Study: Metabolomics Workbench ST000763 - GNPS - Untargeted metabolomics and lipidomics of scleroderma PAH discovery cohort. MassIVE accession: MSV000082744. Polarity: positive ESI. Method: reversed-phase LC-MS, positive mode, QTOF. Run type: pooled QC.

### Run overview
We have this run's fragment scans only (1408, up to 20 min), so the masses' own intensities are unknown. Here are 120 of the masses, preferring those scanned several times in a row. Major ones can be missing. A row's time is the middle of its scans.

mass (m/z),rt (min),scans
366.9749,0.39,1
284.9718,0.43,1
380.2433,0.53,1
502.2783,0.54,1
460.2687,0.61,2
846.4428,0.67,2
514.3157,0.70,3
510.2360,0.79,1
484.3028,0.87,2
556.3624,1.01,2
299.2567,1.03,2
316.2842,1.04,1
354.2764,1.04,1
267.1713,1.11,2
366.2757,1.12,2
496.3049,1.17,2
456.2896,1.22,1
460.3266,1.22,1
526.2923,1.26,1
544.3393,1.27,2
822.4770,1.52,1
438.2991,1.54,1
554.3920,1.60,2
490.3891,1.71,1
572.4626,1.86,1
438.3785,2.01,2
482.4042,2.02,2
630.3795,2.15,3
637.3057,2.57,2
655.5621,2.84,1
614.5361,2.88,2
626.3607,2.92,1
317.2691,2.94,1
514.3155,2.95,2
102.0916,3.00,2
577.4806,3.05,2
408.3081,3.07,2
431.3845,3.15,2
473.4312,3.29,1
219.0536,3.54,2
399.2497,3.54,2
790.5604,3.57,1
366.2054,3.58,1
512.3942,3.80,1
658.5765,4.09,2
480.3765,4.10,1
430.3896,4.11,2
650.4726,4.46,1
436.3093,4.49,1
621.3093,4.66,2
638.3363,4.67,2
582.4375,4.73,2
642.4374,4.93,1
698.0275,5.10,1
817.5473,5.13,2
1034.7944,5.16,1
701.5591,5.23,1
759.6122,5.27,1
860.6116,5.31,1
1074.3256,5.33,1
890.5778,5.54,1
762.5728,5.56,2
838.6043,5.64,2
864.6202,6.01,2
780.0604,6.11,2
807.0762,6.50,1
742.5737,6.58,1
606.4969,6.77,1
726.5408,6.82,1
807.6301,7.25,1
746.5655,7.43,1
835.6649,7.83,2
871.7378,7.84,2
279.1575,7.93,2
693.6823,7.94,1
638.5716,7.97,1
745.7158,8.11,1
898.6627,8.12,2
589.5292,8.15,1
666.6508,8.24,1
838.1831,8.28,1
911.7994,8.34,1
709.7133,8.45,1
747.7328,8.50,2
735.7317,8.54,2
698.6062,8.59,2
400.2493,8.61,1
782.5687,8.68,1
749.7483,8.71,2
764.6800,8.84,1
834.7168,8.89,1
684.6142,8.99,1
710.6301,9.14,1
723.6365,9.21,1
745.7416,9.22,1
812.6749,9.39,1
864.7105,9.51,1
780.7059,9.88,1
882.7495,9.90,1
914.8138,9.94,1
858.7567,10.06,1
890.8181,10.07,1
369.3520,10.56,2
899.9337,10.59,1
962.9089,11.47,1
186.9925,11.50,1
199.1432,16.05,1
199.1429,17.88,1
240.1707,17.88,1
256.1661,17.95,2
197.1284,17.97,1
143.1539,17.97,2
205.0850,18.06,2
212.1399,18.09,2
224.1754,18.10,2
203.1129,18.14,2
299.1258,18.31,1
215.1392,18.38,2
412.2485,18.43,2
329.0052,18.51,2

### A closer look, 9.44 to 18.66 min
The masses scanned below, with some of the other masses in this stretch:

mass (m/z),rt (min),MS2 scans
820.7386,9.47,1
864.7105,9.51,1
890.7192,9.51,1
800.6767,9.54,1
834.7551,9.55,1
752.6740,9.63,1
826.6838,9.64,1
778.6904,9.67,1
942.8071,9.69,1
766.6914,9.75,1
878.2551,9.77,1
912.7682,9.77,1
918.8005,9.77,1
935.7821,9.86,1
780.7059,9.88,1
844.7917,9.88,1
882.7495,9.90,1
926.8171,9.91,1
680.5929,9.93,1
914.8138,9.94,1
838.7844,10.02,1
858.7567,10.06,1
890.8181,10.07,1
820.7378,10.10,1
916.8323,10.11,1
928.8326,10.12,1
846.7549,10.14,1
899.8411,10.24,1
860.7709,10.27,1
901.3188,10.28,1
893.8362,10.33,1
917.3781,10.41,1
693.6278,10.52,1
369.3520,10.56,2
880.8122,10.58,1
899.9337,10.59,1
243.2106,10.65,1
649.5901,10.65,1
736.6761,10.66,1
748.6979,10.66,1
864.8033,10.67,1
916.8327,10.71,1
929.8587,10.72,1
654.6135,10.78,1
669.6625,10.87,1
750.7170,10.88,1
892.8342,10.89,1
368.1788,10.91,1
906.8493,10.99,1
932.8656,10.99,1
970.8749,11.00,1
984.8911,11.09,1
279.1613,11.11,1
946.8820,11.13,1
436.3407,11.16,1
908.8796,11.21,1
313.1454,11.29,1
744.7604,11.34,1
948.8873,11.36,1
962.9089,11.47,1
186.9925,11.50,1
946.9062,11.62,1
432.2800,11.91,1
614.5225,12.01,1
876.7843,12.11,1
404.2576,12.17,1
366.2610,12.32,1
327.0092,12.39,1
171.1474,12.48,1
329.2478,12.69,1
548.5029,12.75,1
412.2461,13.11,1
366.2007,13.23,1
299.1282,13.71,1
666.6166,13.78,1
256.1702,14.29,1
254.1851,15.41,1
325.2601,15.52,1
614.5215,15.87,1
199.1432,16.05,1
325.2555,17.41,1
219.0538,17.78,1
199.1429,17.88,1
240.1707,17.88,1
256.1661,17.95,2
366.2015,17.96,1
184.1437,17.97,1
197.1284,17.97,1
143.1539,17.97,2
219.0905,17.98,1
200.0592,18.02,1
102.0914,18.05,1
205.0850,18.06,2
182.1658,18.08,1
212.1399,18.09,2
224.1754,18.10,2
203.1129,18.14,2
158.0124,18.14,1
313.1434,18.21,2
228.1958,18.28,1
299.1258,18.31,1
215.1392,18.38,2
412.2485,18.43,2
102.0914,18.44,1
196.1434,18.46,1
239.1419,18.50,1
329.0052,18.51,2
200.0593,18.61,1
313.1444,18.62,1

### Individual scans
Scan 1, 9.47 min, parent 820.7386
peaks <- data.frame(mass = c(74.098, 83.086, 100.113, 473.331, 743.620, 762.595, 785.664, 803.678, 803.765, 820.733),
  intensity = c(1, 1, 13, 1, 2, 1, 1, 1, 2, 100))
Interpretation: Ion formula probably C51H98NO6+. A better scan would help confirm this. Confidence 0.68.
Peak formulas, by exact mass: 820.733 = C51H98NO6+ precursor | 83.086 = C6H11+

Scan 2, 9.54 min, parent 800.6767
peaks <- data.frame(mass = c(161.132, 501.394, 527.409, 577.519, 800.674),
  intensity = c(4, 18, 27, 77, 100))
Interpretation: Ion formula probably C50H90NO6+.
Peak formulas, by exact mass: 800.674 = C50H90NO6+ precursor | 577.519 = C37H69O4+ | 527.409 = C34H55O4+ | 501.394 = C32H53O4+ | 161.132 = C12H17+

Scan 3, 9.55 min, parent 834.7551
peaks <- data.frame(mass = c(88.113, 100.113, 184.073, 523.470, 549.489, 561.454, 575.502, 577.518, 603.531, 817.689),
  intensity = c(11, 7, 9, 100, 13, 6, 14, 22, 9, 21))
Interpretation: Ion formula probably C52H100NO6+. Confidence 0.63.
Peak formulas, by exact mass: 603.531 = C39H71O4+ | 577.518 = C37H69O4+ | 575.502 = C37H67O4+ | 549.489 = C35H65O4+ | 523.470 = C33H63O4+

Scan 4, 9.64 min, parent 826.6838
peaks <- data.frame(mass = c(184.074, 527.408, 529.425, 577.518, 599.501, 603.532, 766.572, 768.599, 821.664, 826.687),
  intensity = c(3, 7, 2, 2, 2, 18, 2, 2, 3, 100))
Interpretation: Ion formula probably C52H92NO6+.
Peak formulas, by exact mass: 826.687 = C52H92NO6+ precursor | 603.532 = C39H71O4+ | 599.501 = C39H67O4+ | 577.518 = C37H69O4+ | 529.425 = C34H57O4+ | 527.408 = C34H55O4+

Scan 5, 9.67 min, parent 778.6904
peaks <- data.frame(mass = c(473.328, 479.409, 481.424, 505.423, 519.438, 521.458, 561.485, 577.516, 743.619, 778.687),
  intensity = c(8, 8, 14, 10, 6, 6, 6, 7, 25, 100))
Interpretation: The ion is C48H92NO6+. Confidence 0.92. Likely class: Glycerolipids.
Peak formulas, by exact mass: 778.687 = C48H92NO6+ precursor | 577.516 = C37H69O4+ | 561.485 = C36H65O4+ | 521.458 = C33H61O4+ | 519.438 = C33H59O4+ | 505.423 = C32H57O4+ | 481.424 = C30H57O4+ | 479.409 = C30H55O4+

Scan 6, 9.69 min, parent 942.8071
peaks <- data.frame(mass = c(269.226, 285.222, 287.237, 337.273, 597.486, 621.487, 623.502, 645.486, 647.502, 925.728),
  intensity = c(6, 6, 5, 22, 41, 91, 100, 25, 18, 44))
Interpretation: The ion is C57H109NNaO7+. This ion alone may not settle the call.

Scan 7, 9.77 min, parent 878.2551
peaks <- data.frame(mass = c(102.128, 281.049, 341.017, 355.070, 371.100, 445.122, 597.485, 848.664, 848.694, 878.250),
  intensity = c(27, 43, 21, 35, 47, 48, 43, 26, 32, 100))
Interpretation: By mass alone: 102.128 C6H16N+. No formula scored well. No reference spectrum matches.

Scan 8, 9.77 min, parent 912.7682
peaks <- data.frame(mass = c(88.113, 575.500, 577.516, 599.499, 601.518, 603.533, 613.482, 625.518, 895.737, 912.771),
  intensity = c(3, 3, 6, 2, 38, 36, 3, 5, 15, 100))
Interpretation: Ion formula probably C57H102NO7+.
Peak formulas, by exact mass: 912.771 = C57H102NO7+ precursor | 895.737 = C57H99O7+ (NH3 lost) | 625.518 = C41H69O4+ | 613.482 = C39H65O5+ | 603.533 = C39H71O4+ | 601.518 = C39H69O4+ | 599.499 = C39H67O4+ | 577.516 = C37H69O4+ | 575.500 = C37H67O4+

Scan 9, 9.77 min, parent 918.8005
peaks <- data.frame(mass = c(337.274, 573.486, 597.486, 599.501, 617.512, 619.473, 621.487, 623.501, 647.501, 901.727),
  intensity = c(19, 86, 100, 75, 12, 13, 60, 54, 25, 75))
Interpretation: Ion formula probably C57H106NO7+. What was isolated is the M+2 isotope of that ion.

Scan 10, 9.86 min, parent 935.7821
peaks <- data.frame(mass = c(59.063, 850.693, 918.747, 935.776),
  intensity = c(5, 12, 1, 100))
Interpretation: Ion formula probably C59H103N2O6+. This ion alone may not settle the call. Confidence 0.79.
Peak formulas, by exact mass: 935.776 = C59H103N2O6+ precursor | 918.747 = C59H100NO6+ (NH3 lost) | 850.693 = C54H92NO6+ (C5H11N lost)

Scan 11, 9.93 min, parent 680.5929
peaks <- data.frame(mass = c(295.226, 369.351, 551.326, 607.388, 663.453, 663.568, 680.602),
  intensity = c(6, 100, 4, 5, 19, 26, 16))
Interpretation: Ion C45H78NO3+, likely [M+NH4]+ of C45H74O3; structure open. Confidence 1.00. Likely class: Steroids and steroid derivatives.
Peak formulas, by exact mass: 680.602 = C45H78NO3+ precursor | 663.568 = C45H75O3+ (NH3 lost) | 369.351 = C27H45+ | 295.226 = C18H31O3+

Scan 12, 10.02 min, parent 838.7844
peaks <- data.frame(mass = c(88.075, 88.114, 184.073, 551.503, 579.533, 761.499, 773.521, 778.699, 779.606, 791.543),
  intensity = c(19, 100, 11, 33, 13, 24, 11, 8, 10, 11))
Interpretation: The ion is C52H104NO6+. A better scan would help confirm this.

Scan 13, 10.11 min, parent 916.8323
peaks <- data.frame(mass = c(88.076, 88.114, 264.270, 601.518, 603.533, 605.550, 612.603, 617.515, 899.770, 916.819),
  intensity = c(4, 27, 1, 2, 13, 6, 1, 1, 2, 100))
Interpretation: The ion is C58H110NO6+.

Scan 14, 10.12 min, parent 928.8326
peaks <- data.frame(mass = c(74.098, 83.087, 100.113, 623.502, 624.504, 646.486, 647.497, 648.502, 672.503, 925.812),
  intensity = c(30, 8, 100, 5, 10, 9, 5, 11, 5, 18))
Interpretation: Ion formula probably C59H110NO6+. Confidence 0.57.
Peak formulas, by exact mass: 83.087 = C6H11+

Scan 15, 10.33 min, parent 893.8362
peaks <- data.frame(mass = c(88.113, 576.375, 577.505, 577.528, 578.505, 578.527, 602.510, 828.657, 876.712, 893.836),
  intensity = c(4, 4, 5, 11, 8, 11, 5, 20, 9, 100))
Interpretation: Ion formula probably C56H110NO6+. What was isolated is the M+1 isotope of that ion.

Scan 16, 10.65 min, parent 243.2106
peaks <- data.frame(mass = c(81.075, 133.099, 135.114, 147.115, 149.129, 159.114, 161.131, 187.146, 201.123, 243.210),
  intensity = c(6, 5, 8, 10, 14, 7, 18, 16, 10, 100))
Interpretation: Ion formula probably C18H27+. A better scan would help confirm this.

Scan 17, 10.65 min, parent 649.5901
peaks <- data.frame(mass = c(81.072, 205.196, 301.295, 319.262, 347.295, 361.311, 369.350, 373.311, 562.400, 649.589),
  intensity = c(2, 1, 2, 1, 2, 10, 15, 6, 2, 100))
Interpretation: A weak lead: CE 18:2, C45H76O2, [M+H]+. Confidence 0.56.
Peak formulas, by exact mass: 649.589 = C45H77O2+ precursor | 373.311 = C25H41O2+ | 369.350 = C27H45+ | 361.311 = C24H41O2+ | 347.295 = C23H39O2+ | 319.262 = C21H35O2+ | 205.196 = C15H25+

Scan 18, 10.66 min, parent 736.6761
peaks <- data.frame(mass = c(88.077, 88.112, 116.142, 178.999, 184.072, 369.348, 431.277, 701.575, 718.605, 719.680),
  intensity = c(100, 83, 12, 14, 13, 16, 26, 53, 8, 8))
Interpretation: By mass alone: 116.142 C7H18N+, 88.112 C5H14N+. No formula scored well. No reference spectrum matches.

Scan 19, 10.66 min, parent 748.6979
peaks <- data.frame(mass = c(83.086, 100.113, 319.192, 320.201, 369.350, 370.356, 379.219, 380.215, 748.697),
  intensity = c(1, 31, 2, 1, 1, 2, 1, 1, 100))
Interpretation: Ion formula probably C51H90NO2+.

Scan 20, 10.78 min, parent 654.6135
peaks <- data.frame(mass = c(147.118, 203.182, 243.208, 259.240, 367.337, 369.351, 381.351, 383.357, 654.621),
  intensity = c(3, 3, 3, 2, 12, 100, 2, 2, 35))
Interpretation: [M+NH4]+ of CE 17:1, C44H76O2. Confidence 0.98.
Peak formulas, by exact mass: 654.621 = C44H80NO2+ precursor | 369.351 = C27H45+ | 367.337 = C27H43+

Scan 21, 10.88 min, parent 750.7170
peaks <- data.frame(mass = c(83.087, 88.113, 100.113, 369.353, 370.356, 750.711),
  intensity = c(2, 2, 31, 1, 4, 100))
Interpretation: By mass alone: 100.113 C6H14N+, 88.113 C5H14N+. No formula scored well. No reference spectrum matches.

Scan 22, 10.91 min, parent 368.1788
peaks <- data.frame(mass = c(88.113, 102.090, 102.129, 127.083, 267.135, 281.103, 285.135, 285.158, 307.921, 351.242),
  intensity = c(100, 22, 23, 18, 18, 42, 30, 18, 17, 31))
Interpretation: By mass alone: 88.113 C5H14N+. No formula scored well. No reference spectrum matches.

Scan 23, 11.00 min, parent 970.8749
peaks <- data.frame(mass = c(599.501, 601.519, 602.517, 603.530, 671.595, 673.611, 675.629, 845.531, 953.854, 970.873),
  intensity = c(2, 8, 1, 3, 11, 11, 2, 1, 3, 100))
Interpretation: Lipid: TG 59:4 (C62H112O6, [M+NH4]+). Sum composition; the individual chains are not resolved.
Peak formulas, by exact mass: 970.873 = C62H116NO6+ precursor | 953.854 = C62H113O6+ (NH3 lost) | 675.629 = C44H83O4+ | 673.611 = C44H81O4+ | 671.595 = C44H79O4+ | 603.530 = C39H71O4+ | 602.517 = C38H68NO4+ | 601.519 = C39H69O4+ | 599.501 = C39H67O4+

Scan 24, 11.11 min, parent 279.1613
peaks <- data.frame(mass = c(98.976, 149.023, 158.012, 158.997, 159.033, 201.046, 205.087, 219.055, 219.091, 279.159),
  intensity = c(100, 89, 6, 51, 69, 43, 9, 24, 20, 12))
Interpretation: Probably not a sample metabolite as such: calcium adduct ion, CaC10H27N2O4+. Confidence 0.73.

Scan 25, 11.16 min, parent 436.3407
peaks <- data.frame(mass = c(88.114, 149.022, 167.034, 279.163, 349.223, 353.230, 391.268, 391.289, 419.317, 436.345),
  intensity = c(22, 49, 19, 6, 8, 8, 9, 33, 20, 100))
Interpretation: The ion is C26H46NO4+. A better scan would help confirm this.

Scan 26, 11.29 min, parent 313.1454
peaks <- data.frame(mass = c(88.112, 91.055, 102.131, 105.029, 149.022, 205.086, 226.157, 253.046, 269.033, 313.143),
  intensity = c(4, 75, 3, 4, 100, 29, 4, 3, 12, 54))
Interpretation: Likely Benzyl butyl phthalate, CCCCOC(=O)c1ccccc1C(=O)OCc1ccccc1 or a close isomer (C19H20O4, [M+H]+). Confidence 0.80. Likely class: Benzene and substituted derivatives.
Peak formulas, by exact mass: 313.143 = C19H21O4+ precursor | 205.086 = C12H13O3+ | 149.022 = C8H5O3+ | 91.055 = C7H7+
Structure candidates for C19H20O4 [M+H]+, most likely first: Benzyl butyl phthalate, CCCCOC(=O)c1ccccc1C(=O)OCc1ccccc1 0.44 | none of these 0.56

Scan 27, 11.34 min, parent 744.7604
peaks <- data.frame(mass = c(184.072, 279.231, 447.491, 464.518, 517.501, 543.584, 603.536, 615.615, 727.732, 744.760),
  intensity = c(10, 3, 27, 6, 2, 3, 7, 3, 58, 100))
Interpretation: Ion C50H98NO2+, likely [M+NH4]+ of C50H94O2; structure open. Confidence 0.80.
Peak formulas, by exact mass: 744.760 = C50H98NO2+ precursor | 727.732 = C50H95O2+ (NH3 lost) | 543.584 = C39H75+ | 517.501 = C35H65O2+ | 464.518 = C32H66N+ | 447.491 = C32H63+ | 279.231 = C18H31O2+
Structure candidates for C50H94O2 [M+NH4]+, most likely first: dotriacontyl (9Z,12Z,15Z)-octadeca-9,12,15-trienoate, CCC=CCC=CCC=CCCCCCCCC(=O)OCCCCCCCCCCCCCCCCCCCCCCCCCCCCCCCC 0.28 | CCC=CCC=CCC=CCCCCCCCC(=O)OCCCCCCCCCCCCCCCCCCCCCCCCCCCCC(C)CC 0.08 | CCC=CCC=CCC=CCCCCCCCC(=O)OCCCCCCCCCCCCCCCCCCCCCCCCCCCCCC(C)C 0.07 | none of these 0.57

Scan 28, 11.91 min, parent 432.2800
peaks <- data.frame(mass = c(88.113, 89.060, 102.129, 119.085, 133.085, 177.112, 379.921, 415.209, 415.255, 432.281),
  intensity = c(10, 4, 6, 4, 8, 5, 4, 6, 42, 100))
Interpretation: Ion formula probably C18H42NO10+. The call may need more than this one scan. Confidence 0.56.
Peak formulas, by exact mass: 432.281 = C18H42NO10+ precursor | 415.255 = C18H39O10+ (NH3 lost) | 177.112 = C8H17O4+ | 133.085 = C6H13O3+ | 119.085 = C9H11+ | 89.060 = C4H9O2+

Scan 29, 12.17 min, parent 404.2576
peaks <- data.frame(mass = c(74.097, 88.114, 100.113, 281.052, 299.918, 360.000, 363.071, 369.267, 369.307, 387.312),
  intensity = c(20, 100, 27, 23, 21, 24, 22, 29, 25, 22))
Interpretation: By mass alone: 100.113 C6H14N+, 74.097 C4H12N+. No formula scored well. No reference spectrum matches.

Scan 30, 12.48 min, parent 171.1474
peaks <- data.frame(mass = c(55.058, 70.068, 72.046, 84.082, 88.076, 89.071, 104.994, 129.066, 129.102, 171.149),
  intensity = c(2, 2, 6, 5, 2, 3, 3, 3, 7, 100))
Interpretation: No formula scored well. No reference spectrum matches.

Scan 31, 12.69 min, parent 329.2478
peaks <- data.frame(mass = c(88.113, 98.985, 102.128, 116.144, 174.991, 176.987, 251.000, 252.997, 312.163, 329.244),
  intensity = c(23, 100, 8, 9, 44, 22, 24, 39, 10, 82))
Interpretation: By mass alone: 116.144 C7H18N+, 102.128 C6H16N+, 88.113 C5H14N+. No formula scored well. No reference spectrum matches.

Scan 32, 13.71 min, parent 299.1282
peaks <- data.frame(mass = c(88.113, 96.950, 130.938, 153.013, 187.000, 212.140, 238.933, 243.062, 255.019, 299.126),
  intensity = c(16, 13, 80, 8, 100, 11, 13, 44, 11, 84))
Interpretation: By mass alone: 88.113 C5H14N+. No formula scored well. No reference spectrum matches.

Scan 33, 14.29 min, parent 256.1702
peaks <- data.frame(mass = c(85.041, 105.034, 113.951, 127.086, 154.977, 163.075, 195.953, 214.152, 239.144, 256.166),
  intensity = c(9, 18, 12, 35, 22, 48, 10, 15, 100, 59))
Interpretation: Neutral losses: NH3 to 239.144. No formula scored well. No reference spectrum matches.

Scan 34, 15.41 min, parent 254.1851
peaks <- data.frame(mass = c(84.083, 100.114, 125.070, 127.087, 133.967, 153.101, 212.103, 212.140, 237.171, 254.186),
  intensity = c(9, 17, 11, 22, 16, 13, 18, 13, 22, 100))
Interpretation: By mass alone: 127.087 C6H11N2O+. No formula scored well. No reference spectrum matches.

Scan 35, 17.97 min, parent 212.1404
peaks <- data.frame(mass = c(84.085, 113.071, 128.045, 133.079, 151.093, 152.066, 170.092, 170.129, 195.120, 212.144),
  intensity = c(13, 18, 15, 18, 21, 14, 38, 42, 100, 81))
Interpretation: Neutral losses: C3H6 to 170.092. By mass alone: 113.071 C5H9N2O+. No formula scored well. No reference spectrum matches.

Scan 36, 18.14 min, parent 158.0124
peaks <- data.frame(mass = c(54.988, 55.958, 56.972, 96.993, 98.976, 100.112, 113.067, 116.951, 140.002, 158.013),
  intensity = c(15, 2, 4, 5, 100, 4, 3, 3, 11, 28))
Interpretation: Reads as inorganic or metal-containing ion. Confidence 0.80.

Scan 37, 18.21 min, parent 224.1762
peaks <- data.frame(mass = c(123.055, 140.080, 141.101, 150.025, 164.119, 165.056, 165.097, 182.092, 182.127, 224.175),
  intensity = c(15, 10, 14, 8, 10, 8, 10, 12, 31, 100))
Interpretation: Ranked ion formulas (unconfirmed): C12H22N3O+ 0.09. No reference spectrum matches.

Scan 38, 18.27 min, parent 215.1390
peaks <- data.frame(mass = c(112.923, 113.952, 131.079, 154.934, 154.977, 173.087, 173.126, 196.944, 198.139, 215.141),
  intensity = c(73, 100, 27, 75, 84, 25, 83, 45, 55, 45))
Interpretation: Ion formula probably C10H19N2O3+. Some main peaks are unassigned, so the spectrum may be mixed.

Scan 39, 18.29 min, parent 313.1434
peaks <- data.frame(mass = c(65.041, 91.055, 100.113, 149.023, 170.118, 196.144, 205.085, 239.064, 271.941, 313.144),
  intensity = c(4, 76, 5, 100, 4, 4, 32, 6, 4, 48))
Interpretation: Ion formula probably C19H21O4+. The call may need more than this one scan. Confidence 0.67.
Peak formulas, by exact mass: 313.144 = C19H21O4+ precursor | 205.085 = C12H13O3+ | 149.023 = C8H5O3+ | 91.055 = C7H7+
Structure candidates for C19H20O4 [M+H]+, most likely first: Benzyl butyl phthalate, CCCCOC(=O)c1ccccc1C(=O)OCc1ccccc1 0.56 | none of these 0.44

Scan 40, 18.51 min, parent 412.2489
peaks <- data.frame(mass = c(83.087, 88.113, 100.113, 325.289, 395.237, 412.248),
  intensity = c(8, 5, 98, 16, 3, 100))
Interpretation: Ranked ion formulas (unconfirmed): C25H34NO4+ 0.64. Top candidate: [M+H]+ of C25H33NO4. Assuming C25H34NO4+: assigned product ions: 100.113 C6H14N+, 88.113 C5H14N+. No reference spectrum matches.

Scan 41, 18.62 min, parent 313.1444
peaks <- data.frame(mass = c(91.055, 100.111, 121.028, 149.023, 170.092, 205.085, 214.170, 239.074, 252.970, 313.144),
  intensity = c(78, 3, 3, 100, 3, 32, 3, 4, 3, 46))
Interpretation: Likely Benzyl butyl phthalate, CCCCOC(=O)c1ccccc1C(=O)OCc1ccccc1 or a close isomer (C19H20O4, [M+H]+). Confidence 0.80. Likely class: Benzene and substituted derivatives.
Peak formulas, by exact mass: 313.144 = C19H21O4+ precursor | 205.085 = C12H13O3+ | 149.023 = C8H5O3+ | 91.055 = C7H7+
Structure candidates for C19H20O4 [M+H]+, most likely first: Benzyl butyl phthalate, CCCCOC(=O)c1ccccc1C(=O)OCc1ccccc1 0.44 | none of these 0.56

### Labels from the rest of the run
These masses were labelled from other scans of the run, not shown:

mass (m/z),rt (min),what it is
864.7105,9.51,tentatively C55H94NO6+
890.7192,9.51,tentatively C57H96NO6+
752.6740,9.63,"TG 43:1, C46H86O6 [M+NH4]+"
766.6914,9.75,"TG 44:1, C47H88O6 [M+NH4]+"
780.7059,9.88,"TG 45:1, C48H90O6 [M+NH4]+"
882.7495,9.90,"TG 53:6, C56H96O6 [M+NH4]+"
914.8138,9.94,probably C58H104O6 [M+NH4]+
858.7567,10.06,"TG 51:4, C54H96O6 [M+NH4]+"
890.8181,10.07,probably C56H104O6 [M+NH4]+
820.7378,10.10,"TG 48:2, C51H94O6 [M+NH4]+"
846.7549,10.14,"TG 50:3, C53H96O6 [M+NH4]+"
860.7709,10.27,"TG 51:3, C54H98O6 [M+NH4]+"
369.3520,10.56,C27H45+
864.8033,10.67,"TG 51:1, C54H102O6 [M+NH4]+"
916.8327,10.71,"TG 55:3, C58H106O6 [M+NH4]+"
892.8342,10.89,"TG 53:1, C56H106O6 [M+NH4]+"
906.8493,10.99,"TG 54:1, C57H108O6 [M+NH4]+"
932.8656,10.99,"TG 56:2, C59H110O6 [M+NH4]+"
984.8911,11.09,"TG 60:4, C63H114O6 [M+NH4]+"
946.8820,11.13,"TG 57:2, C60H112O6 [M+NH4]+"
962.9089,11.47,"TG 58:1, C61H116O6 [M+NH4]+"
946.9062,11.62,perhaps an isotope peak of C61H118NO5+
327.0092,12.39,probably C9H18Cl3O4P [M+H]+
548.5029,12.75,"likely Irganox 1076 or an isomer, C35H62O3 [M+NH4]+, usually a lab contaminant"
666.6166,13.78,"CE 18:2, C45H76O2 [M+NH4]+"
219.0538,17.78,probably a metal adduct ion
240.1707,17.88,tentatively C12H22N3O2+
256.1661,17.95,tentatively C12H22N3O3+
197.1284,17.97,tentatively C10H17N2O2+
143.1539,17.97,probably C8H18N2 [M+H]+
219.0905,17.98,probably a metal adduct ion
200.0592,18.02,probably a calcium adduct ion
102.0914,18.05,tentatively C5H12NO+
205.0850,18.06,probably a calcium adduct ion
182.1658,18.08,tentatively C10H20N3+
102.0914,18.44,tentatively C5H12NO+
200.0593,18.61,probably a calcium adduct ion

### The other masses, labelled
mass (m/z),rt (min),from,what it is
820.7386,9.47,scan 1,tentatively C51H98NO6+
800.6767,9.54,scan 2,tentatively C50H90NO6+
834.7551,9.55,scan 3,tentatively C52H100NO6+
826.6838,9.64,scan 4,tentatively C52H92NO6+
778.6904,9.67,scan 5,C48H92NO6+
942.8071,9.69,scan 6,probably C57H109NNaO7+
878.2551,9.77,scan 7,unknown
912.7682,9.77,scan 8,tentatively C57H102NO7+
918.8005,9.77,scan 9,perhaps an isotope peak of C57H106NO7+
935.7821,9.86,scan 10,tentatively C59H103N2O6+
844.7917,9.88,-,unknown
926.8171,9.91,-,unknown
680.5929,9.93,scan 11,probably C45H74O3 [M+NH4]+
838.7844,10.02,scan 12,probably C52H104NO6+
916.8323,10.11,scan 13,probably C58H110NO6+
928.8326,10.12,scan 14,tentatively C59H110NO6+
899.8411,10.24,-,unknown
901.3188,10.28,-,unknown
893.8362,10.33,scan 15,perhaps an isotope peak of C56H110NO6+
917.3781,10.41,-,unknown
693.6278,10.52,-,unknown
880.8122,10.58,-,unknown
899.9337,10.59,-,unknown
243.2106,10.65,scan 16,tentatively C18H27+
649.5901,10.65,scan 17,"tentatively CE 18:2, C45H76O2 [M+H]+"
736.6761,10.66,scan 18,unknown
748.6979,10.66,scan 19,tentatively C51H90NO2+
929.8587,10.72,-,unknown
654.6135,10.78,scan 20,"CE 17:1, C44H76O2 [M+NH4]+"
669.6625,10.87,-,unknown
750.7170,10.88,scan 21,unknown
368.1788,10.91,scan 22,unknown
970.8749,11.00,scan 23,"TG 59:4, C62H112O6 [M+NH4]+"
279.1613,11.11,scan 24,probably a calcium adduct ion
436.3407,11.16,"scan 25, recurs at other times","probably C26H46NO4+ (perhaps background, or a peak's tail)"
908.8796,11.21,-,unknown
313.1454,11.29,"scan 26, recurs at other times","likely Benzyl butyl phthalate or an isomer, C19H20O4 [M+H]+, usually a lab contaminant (perhaps background, or a peak's tail)"
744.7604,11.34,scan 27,probably C50H94O2 [M+NH4]+
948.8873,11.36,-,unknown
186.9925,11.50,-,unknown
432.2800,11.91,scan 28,tentatively C18H42NO10+
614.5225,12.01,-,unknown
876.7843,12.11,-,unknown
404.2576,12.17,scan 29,unknown
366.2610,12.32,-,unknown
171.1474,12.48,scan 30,unknown
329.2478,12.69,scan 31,unknown
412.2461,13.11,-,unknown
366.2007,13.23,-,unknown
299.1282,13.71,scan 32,unknown
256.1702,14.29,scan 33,unknown
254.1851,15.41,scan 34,unknown
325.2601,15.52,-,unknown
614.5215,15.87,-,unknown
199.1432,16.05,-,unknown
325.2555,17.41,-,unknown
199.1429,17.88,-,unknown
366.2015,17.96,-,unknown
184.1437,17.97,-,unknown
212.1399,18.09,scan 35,unknown
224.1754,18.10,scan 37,unknown
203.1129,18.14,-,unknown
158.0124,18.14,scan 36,probably an inorganic or metal-containing ion
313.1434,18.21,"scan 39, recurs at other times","tentatively C19H21O4+ (perhaps background, or a peak's tail)"
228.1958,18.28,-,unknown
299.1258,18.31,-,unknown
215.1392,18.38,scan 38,tentatively C10H19N2O3+ (the spectrum may be mixed)
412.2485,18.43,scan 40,unknown
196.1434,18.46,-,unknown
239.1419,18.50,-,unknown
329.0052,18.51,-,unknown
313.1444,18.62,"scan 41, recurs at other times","likely Benzyl butyl phthalate or an isomer, C19H20O4 [M+H]+, usually a lab contaminant (perhaps background, or a peak's tail)"